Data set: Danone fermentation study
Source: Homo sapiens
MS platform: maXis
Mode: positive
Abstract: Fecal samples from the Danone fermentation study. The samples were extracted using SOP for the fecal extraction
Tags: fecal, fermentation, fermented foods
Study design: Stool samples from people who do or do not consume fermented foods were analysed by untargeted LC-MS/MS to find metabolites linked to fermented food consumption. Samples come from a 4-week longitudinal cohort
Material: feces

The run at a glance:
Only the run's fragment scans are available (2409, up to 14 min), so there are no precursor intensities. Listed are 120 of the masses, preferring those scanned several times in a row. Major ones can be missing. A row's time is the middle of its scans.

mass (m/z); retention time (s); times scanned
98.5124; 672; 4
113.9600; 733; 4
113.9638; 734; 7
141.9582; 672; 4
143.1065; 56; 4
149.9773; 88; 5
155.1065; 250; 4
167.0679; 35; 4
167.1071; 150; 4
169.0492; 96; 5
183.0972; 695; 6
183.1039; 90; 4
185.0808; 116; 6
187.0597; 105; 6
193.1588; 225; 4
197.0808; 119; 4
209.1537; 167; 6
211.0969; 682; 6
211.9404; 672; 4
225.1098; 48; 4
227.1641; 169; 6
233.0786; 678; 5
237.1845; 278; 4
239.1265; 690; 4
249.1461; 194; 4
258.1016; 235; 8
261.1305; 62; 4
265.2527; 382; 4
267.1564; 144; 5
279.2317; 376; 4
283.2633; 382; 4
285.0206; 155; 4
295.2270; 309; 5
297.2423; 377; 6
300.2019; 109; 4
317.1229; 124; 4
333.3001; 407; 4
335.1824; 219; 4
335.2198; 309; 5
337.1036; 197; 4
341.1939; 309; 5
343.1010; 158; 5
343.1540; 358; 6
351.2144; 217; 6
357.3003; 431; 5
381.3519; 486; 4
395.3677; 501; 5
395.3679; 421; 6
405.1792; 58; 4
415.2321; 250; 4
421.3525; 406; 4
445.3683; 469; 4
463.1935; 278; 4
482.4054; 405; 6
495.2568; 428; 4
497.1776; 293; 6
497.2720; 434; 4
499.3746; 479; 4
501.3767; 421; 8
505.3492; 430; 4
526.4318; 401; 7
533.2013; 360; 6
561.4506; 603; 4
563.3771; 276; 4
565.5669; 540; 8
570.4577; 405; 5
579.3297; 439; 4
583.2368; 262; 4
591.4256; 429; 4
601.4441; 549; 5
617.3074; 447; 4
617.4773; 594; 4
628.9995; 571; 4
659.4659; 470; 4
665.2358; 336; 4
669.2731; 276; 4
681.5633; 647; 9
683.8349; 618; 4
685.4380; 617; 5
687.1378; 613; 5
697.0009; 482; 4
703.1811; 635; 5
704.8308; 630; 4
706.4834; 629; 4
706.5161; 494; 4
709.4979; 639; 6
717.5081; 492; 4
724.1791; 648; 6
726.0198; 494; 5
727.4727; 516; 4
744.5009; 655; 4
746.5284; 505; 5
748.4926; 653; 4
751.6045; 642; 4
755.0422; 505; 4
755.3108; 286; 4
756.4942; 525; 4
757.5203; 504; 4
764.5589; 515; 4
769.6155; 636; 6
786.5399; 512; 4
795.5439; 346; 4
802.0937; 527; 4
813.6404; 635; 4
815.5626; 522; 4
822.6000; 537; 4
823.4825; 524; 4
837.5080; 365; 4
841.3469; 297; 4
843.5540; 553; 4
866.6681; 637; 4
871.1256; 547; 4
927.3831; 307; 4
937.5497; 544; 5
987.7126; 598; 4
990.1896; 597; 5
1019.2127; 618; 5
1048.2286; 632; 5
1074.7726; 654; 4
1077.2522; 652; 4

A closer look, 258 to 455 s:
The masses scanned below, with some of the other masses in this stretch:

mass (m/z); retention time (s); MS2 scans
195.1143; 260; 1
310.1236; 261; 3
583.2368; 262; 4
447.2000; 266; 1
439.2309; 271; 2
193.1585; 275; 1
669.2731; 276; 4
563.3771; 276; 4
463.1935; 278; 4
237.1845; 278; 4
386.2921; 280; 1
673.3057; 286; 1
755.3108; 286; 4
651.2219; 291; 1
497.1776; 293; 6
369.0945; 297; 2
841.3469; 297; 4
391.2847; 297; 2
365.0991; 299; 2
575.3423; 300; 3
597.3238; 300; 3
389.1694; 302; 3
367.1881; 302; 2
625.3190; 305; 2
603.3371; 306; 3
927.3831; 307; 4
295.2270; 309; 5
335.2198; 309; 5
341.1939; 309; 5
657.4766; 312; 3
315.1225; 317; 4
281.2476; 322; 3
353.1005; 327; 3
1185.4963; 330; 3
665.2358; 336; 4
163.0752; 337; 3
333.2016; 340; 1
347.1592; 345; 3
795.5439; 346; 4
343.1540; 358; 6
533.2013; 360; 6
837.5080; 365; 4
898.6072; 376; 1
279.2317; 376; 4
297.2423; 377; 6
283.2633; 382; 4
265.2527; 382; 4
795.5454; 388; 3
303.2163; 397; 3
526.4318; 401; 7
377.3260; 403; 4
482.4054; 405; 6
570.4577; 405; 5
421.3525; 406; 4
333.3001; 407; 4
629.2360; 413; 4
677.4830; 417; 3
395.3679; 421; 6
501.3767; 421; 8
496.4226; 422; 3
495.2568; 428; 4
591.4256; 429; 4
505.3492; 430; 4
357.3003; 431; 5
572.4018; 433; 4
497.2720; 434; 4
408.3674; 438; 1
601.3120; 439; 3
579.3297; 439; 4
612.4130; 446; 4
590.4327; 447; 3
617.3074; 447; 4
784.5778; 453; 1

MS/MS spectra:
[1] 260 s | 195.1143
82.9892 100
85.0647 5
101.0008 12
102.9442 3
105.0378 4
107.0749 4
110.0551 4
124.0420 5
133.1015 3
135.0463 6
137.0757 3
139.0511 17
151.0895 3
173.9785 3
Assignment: Ion C8H20O3P+, likely [M+H]+ of C8H19O3P; structure open. This scan alone may not settle the call. Estimated probability 0.83.
Candidates for C8H19O3P [M+H]+, with the chance of each: 0.10 CCCCO[PH](=O)OCCCC | 0.90 none of these
Peak formulas, by exact mass: 139.0511: C4H12O3P+ | 82.9892: H4O3P+

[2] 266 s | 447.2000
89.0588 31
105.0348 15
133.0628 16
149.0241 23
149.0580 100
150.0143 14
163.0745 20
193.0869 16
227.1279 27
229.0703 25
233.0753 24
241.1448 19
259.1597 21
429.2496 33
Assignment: [M+Na]+ of C22H32O8; best candidate, uncertain: Didrovaltrate, CC(=O)OC1CC2C(COC(=O)CC(C)C)=COC(OC(=O)CC(C)C)C2C12CO2. This scan alone may not settle the call. Estimated probability 0.56.
Candidates for C22H32O8 [M+Na]+, with the chance of each: 0.56 Didrovaltrate, CC(=O)OC1CC2C(COC(=O)CC(C)C)=COC(OC(=O)CC(C)C)C2C12CO2 | 0.44 none of these
Peak formulas, by exact mass: 229.0703: C10H13O6+ | 227.1279: C12H19O4+ | 163.0745: C10H11O2+ | 149.0580: C7H10NaO2+ | 149.0241: C8H5O3+ | 133.0628: C7H10NaO+ | 89.0588: C4H9O2+

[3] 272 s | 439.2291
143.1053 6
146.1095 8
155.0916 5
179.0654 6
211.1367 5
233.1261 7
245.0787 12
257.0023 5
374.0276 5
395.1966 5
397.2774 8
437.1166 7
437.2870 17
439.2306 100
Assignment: No confident match or formula.

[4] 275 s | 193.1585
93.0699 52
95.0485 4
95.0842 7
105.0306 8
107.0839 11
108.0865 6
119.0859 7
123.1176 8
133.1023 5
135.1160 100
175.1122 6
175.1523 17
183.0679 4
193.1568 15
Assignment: Ion C13H21O+, likely [M+H]+ of C13H20O; structure open. This scan alone may not settle the call. Estimated probability 0.74.
Candidates for C13H20O [M+H]+, with the chance of each: 0.09 Ionone, CC(=O)C=CC1C(C)=CCCC1(C)C | 0.05 1-(3-methyl-6-prop-1-en-2-ylcyclohex-2-en-1-yl)propan-2-one, C=C(C)C1CCC(C)=CC1CC(C)=O | 0.03 pseudoionone, CC(=O)C=CC=C(C)CCC=C(C)C | 0.83 none of these
Peak formulas, by exact mass: 193.1568: C13H21O+ precursor | 135.1160: C10H15+ | 123.1176: C9H15+ | 119.0859: C9H11+ | 95.0485: C6H7O+ | 93.0699: C7H9+

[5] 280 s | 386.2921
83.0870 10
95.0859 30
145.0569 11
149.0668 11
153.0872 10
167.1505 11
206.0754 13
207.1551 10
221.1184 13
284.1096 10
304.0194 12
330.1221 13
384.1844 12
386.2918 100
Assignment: Ion formula probably C21H40NO5+. This scan alone may not settle the call.

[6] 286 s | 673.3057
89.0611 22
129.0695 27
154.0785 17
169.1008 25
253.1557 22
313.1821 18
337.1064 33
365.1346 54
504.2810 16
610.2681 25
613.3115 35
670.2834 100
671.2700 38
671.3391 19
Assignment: Ion formula probably C32H49O15+. This ion alone may not settle the call.

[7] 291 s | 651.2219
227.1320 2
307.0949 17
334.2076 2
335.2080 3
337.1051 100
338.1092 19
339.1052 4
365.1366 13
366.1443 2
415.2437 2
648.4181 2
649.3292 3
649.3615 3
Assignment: Composition C36H36NaO10+; not identified further. This scan alone may not settle the call. Estimated probability 0.93.

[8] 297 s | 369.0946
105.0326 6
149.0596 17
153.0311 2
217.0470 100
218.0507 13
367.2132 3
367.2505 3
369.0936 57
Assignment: Ion formula probably C18H18NaO7+. This scan alone may not settle the call. Estimated probability 0.81.
Peak formulas, by exact mass: 369.0936: C18H18NaO7+ precursor | 217.0470: C10H10NaO4+ | 149.0596: C9H9O2+ | 105.0326: C7H5O+

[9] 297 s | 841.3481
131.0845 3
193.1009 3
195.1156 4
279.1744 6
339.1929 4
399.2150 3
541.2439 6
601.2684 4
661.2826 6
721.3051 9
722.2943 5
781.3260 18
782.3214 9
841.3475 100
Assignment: Ion formula probably C38H58NaO19+. This scan alone may not settle the call. Estimated probability 0.78.
Peak formulas, by exact mass: 841.3475: C38H58NaO19+ precursor | 661.2826: C32H46NaO13+ | 541.2439: C21H42NaO14+ | 339.1929: C20H28NaO3+ | 279.1744: C20H23O+ | 195.1156: C15H15+ | 193.1009: C15H13+ | 131.0845: C10H11+

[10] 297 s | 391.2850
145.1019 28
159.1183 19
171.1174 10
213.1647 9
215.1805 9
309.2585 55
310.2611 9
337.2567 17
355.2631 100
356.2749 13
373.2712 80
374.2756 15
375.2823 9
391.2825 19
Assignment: Composition C24H39O4+; not identified further. This scan alone may not settle the call. Estimated probability 0.97.
Peak formulas, by exact mass: 391.2825: C24H39O4+ precursor | 373.2712: C24H37O3+ | 355.2631: C24H35O2+ | 309.2585: C23H33+ | 213.1647: C16H21+ | 171.1174: C13H15+ | 145.1019: C11H13+

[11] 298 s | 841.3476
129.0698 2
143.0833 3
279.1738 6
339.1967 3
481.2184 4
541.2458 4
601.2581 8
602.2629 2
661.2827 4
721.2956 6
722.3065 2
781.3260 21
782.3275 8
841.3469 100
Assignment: Ion formula probably C38H58NaO19+. This scan alone may not settle the call. Estimated probability 0.81.
Peak formulas, by exact mass: 841.3469: C38H58NaO19+ precursor | 661.2827: C32H46NaO13+ | 601.2581: C30H42NaO11+ | 481.2184: C26H34NaO7+ | 339.1967: C22H27O3+ | 279.1738: C20H23O+ | 129.0698: C10H9+

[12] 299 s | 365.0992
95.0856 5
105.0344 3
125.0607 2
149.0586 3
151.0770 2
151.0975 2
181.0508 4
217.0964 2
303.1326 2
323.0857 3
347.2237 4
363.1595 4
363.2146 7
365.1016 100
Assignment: Ion formula probably C19H18NaO6+. This scan alone may not settle the call.

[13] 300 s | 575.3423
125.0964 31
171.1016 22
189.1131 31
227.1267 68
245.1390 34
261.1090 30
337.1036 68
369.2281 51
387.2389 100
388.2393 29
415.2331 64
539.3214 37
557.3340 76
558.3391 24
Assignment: Ion formula probably C29H51O11+.
Peak formulas, by exact mass: 557.3340: C29H49O10+ | 539.3214: C29H47O9+ | 415.2331: C21H35O8+ | 387.2389: C20H35O7+ | 369.2281: C20H33O6+ | 245.1390: C12H21O5+ | 227.1267: C12H19O4+ | 171.1016: C9H15O3+ | 125.0964: C8H13O+

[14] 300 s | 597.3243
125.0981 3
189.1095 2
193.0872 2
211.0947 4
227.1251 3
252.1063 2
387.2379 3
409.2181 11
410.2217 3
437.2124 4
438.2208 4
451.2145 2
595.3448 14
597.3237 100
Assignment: Composition C29H50NaO11+; not identified further. Estimated probability 0.96. Likely class: Glycerolipids. This scan alone may not settle the call.
Peak formulas, by exact mass: 597.3237: C29H50NaO11+ precursor | 438.2208: C21H35NaO8+• | 437.2124: C21H34NaO8+ | 409.2181: C20H34NaO7+ | 387.2379: C20H35O7+ | 227.1251: C10H20NaO4+ | 211.0947: C9H16NaO4+

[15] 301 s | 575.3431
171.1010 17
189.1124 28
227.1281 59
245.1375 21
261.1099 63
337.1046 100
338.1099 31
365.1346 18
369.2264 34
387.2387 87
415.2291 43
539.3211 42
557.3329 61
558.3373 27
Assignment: Ion formula probably C29H51O11+. Estimated probability 0.69.
Peak formulas, by exact mass: 557.3329: C29H49O10+ | 539.3211: C29H47O9+ | 387.2387: C20H35O7+ | 369.2264: C20H33O6+ | 245.1375: C12H21O5+ | 227.1281: C12H19O4+ | 189.1124: C9H17O4+ | 171.1010: C9H15O3+

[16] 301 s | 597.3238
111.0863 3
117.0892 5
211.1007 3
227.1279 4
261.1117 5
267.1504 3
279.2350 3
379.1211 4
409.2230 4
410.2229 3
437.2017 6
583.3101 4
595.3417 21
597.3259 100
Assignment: Composition C29H50NaO11+; not identified further. This scan alone may not settle the call.

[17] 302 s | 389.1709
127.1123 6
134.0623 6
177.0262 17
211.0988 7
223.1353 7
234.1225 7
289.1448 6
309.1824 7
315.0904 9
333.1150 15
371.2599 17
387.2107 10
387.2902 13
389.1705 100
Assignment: [M+H]+ of C20H24N2O6; a weak lead is Nisoldipine (Sular), COC(=O)C1=C(C)NC(C)=C(C(=O)OCC(C)C)C1c1cccc([N+](=O)[O-])c1 or something close to it.

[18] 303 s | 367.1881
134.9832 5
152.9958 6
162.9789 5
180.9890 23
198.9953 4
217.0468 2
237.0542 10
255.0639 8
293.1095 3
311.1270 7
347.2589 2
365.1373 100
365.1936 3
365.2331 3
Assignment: Ion formula probably C16H32O7P+. This scan alone may not settle the call. Much of the strong signal is not assigned to this ion.

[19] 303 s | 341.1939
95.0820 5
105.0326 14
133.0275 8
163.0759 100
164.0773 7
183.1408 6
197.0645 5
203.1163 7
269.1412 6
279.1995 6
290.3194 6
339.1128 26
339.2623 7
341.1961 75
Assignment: Ion formula probably C18H29O6+. This scan alone may not settle the call. Estimated probability 0.66.
Peak formulas, by exact mass: 341.1961: C18H29O6+ precursor | 163.0759: C10H11O2+ | 133.0275: C8H5O2+ | 105.0326: C7H5O+

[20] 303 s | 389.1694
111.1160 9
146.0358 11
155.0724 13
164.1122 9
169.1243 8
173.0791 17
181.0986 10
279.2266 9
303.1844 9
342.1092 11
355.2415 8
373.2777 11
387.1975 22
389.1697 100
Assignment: Ion formula probably C16H31NaO7P+. This ion alone may not settle the call.

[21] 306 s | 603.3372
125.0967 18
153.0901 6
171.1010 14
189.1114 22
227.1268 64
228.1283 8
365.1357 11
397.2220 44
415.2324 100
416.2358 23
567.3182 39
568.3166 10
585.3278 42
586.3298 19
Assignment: Ion formula probably C30H51O12+.
Peak formulas, by exact mass: 585.3278: C30H49O11+ | 567.3182: C30H47O10+ | 415.2324: C21H35O8+ | 397.2220: C21H33O7+ | 227.1268: C12H19O4+ | 189.1114: C9H17O4+ | 171.1010: C9H15O3+ | 153.0901: C9H13O2+ | 125.0967: C8H13O+

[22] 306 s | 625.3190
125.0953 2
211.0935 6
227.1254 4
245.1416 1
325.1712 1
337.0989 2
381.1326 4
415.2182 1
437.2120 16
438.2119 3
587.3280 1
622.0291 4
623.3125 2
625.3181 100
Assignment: Ion formula probably C30H50NaO12+. This scan alone may not settle the call. Estimated probability 0.80.
Candidates for C30H50O12 [M+Na]+, with the chance of each: 0.14 CC(CC(=O)O)OC1OC(COC(=O)C(C)(C)C)C(OC(=O)C(C)(C)C)C(OC(=O)C(C)(C)C)C1OC(=O)C(C)(C)C | 0.86 none of these
Peak formulas, by exact mass: 625.3181: C30H50NaO12+ precursor | 437.2120: C21H34NaO8+ | 415.2182: C17H35O11+ | 227.1254: C10H20NaO4+ | 211.0935: C9H16NaO4+ | 125.0953: C8H13O+

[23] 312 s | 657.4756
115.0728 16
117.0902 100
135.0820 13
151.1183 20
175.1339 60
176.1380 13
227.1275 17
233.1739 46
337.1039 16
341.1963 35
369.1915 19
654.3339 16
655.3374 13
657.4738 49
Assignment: Composition C33H69O12+; not identified further. This scan alone may not settle the call.

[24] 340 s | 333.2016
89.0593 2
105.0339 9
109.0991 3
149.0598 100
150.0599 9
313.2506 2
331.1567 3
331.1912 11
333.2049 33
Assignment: Ion formula probably C18H30NaO4+. This ion alone may not settle the call. Estimated probability 0.51.
Peak formulas, by exact mass: 333.2049: C18H30NaO4+ precursor | 149.0598: C9H9O2+ | 105.0339: C7H5O+

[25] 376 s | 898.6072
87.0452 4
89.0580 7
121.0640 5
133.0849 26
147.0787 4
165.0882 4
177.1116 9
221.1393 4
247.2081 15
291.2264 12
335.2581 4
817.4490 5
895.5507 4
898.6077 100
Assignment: Ion C45H88NO16+, likely [M+NH4]+ of C45H84O16; structure open. This scan alone may not settle the call. Estimated probability 0.70.
Candidates for C45H84O16 [M+NH4]+, with the chance of each: 0.27 CCCCCCCCCc1ccc(OCCOCCOCCOCCOCCOCCOCCOCCOCCOCCOCCOCCOCCOCCOCCO)cc1 | 0.03 CCCCCCCCCc1ccccc1OCCOCCOCCOCCOCCOCCOCCOCCOCCOCCOCCOCCOCCOCCOCCO | 0.70 none of these
Peak formulas, by exact mass: 898.6077: C45H88NO16+ precursor | 335.2581: C21H35O3+ | 221.1393: C10H21O5+ | 177.1116: C8H17O4+ | 133.0849: C6H13O3+ | 121.0640: C8H9O+

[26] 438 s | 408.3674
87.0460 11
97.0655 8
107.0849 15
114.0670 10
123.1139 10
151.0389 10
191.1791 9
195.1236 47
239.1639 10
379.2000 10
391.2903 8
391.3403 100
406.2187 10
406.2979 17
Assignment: Ion C22H50NO5+, likely [M+NH4]+ of C22H46O5; structure open. Estimated probability 0.75.
Candidates for C22H46O5 [M+NH4]+, with the chance of each: 0.38 2-[2-[2-(2-tetradecoxyethoxy)ethoxy]ethoxy]ethanol, CCCCCCCCCCCCCCOCCOCCOCCOCCO | 0.62 none of these
Peak formulas, by exact mass: 391.3403: C22H47O5+ | 195.1236: C8H19O5+ | 191.1791: C14H23+ | 107.0849: C8H11+ | 97.0655: C6H9O+

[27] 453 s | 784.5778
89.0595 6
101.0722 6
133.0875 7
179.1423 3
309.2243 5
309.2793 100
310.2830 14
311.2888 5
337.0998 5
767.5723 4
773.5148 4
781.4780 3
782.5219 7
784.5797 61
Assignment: Ion C40H82NO13+, likely [M+NH4]+ of C40H78O13; structure open. This scan alone may not settle the call. Estimated probability 0.91.
Candidates for C40H78O13 [M+NH4]+, with the chance of each: 0.18 CCCCCCCCC=CCCCCCCCC(=O)OCCOCCOCCOCCOCCOCCOCCOCCOCCOCCOCCO (in silico) | 0.82 none of these
Peak formulas, by exact mass: 784.5797: C40H82NO13+ precursor | 309.2793: C20H37O2+ | 89.0595: C4H9O2+

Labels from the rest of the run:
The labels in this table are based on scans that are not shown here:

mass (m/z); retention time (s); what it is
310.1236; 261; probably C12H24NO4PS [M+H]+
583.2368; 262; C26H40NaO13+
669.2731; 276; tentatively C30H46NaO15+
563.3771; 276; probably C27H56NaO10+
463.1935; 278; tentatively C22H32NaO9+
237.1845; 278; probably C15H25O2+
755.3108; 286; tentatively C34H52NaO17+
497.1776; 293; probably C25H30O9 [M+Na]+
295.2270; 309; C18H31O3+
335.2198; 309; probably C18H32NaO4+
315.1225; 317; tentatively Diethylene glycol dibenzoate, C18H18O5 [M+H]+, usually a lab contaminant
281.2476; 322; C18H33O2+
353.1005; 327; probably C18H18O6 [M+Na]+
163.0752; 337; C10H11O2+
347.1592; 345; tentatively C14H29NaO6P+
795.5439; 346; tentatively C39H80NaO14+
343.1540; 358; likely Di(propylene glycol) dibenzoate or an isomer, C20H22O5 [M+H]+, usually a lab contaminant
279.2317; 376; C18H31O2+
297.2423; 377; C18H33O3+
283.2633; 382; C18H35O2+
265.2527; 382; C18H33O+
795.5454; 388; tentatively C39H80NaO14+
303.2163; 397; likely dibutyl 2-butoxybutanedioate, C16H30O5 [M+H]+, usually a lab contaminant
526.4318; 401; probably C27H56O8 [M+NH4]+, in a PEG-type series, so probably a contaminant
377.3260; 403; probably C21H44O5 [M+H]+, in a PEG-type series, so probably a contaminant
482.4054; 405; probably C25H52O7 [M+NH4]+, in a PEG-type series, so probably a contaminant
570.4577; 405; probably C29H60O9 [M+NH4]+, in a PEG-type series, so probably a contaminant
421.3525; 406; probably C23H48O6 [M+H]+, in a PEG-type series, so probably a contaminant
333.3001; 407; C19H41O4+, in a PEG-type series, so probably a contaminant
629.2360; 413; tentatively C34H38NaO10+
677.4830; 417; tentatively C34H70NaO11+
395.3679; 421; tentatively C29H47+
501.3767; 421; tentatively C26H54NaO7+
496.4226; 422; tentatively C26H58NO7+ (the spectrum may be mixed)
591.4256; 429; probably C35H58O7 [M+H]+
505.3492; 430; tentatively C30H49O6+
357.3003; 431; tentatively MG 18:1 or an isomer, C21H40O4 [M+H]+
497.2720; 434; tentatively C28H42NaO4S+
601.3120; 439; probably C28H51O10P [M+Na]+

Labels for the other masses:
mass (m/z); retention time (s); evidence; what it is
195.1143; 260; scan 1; probably C8H19O3P [M+H]+
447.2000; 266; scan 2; tentatively Didrovaltrate, C22H32O8 [M+Na]+
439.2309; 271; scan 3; not assigned
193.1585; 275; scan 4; probably C13H20O [M+H]+
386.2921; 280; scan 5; tentatively C21H40NO5+
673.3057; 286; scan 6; tentatively C32H49O15+
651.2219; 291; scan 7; probably C36H36NaO10+
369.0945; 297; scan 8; tentatively C18H18NaO7+
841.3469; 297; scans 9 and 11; tentatively C38H58NaO19+
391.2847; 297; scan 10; probably C24H39O4+
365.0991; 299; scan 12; tentatively C19H18NaO6+
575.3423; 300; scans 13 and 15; tentatively C29H51O11+
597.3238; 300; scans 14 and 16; probably C29H50NaO11+
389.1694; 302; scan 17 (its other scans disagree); tentatively Nisoldipine (Sular) or an isomer, C20H24N2O6 [M+H]+
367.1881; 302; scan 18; tentatively C16H32O7P+ (the spectrum may be mixed)
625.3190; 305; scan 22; tentatively C30H50NaO12+
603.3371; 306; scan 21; tentatively C30H51O12+
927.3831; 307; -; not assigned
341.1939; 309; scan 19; tentatively C18H29O6+
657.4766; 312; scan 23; probably C33H69O12+
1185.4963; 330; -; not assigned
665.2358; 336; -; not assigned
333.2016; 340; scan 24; tentatively C18H30NaO4+
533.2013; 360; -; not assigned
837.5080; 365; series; likely an ethoxylated polymer, one of a series with steps of C2H4O
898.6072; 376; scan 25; probably C45H84O16 [M+NH4]+
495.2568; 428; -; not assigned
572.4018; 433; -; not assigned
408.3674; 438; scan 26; probably C22H46O5 [M+NH4]+
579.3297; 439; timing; probably [M+H]+ of the molecule that gives 601.3120 (C28H51O10P)
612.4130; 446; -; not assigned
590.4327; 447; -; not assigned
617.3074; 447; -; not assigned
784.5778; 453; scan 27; probably C40H78O13 [M+NH4]+

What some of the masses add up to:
- At 439 s, 2 masses probably come from one molecule, C28H51O10P: 601.3120 [M+Na]+ and 579.3297 [M+H]+.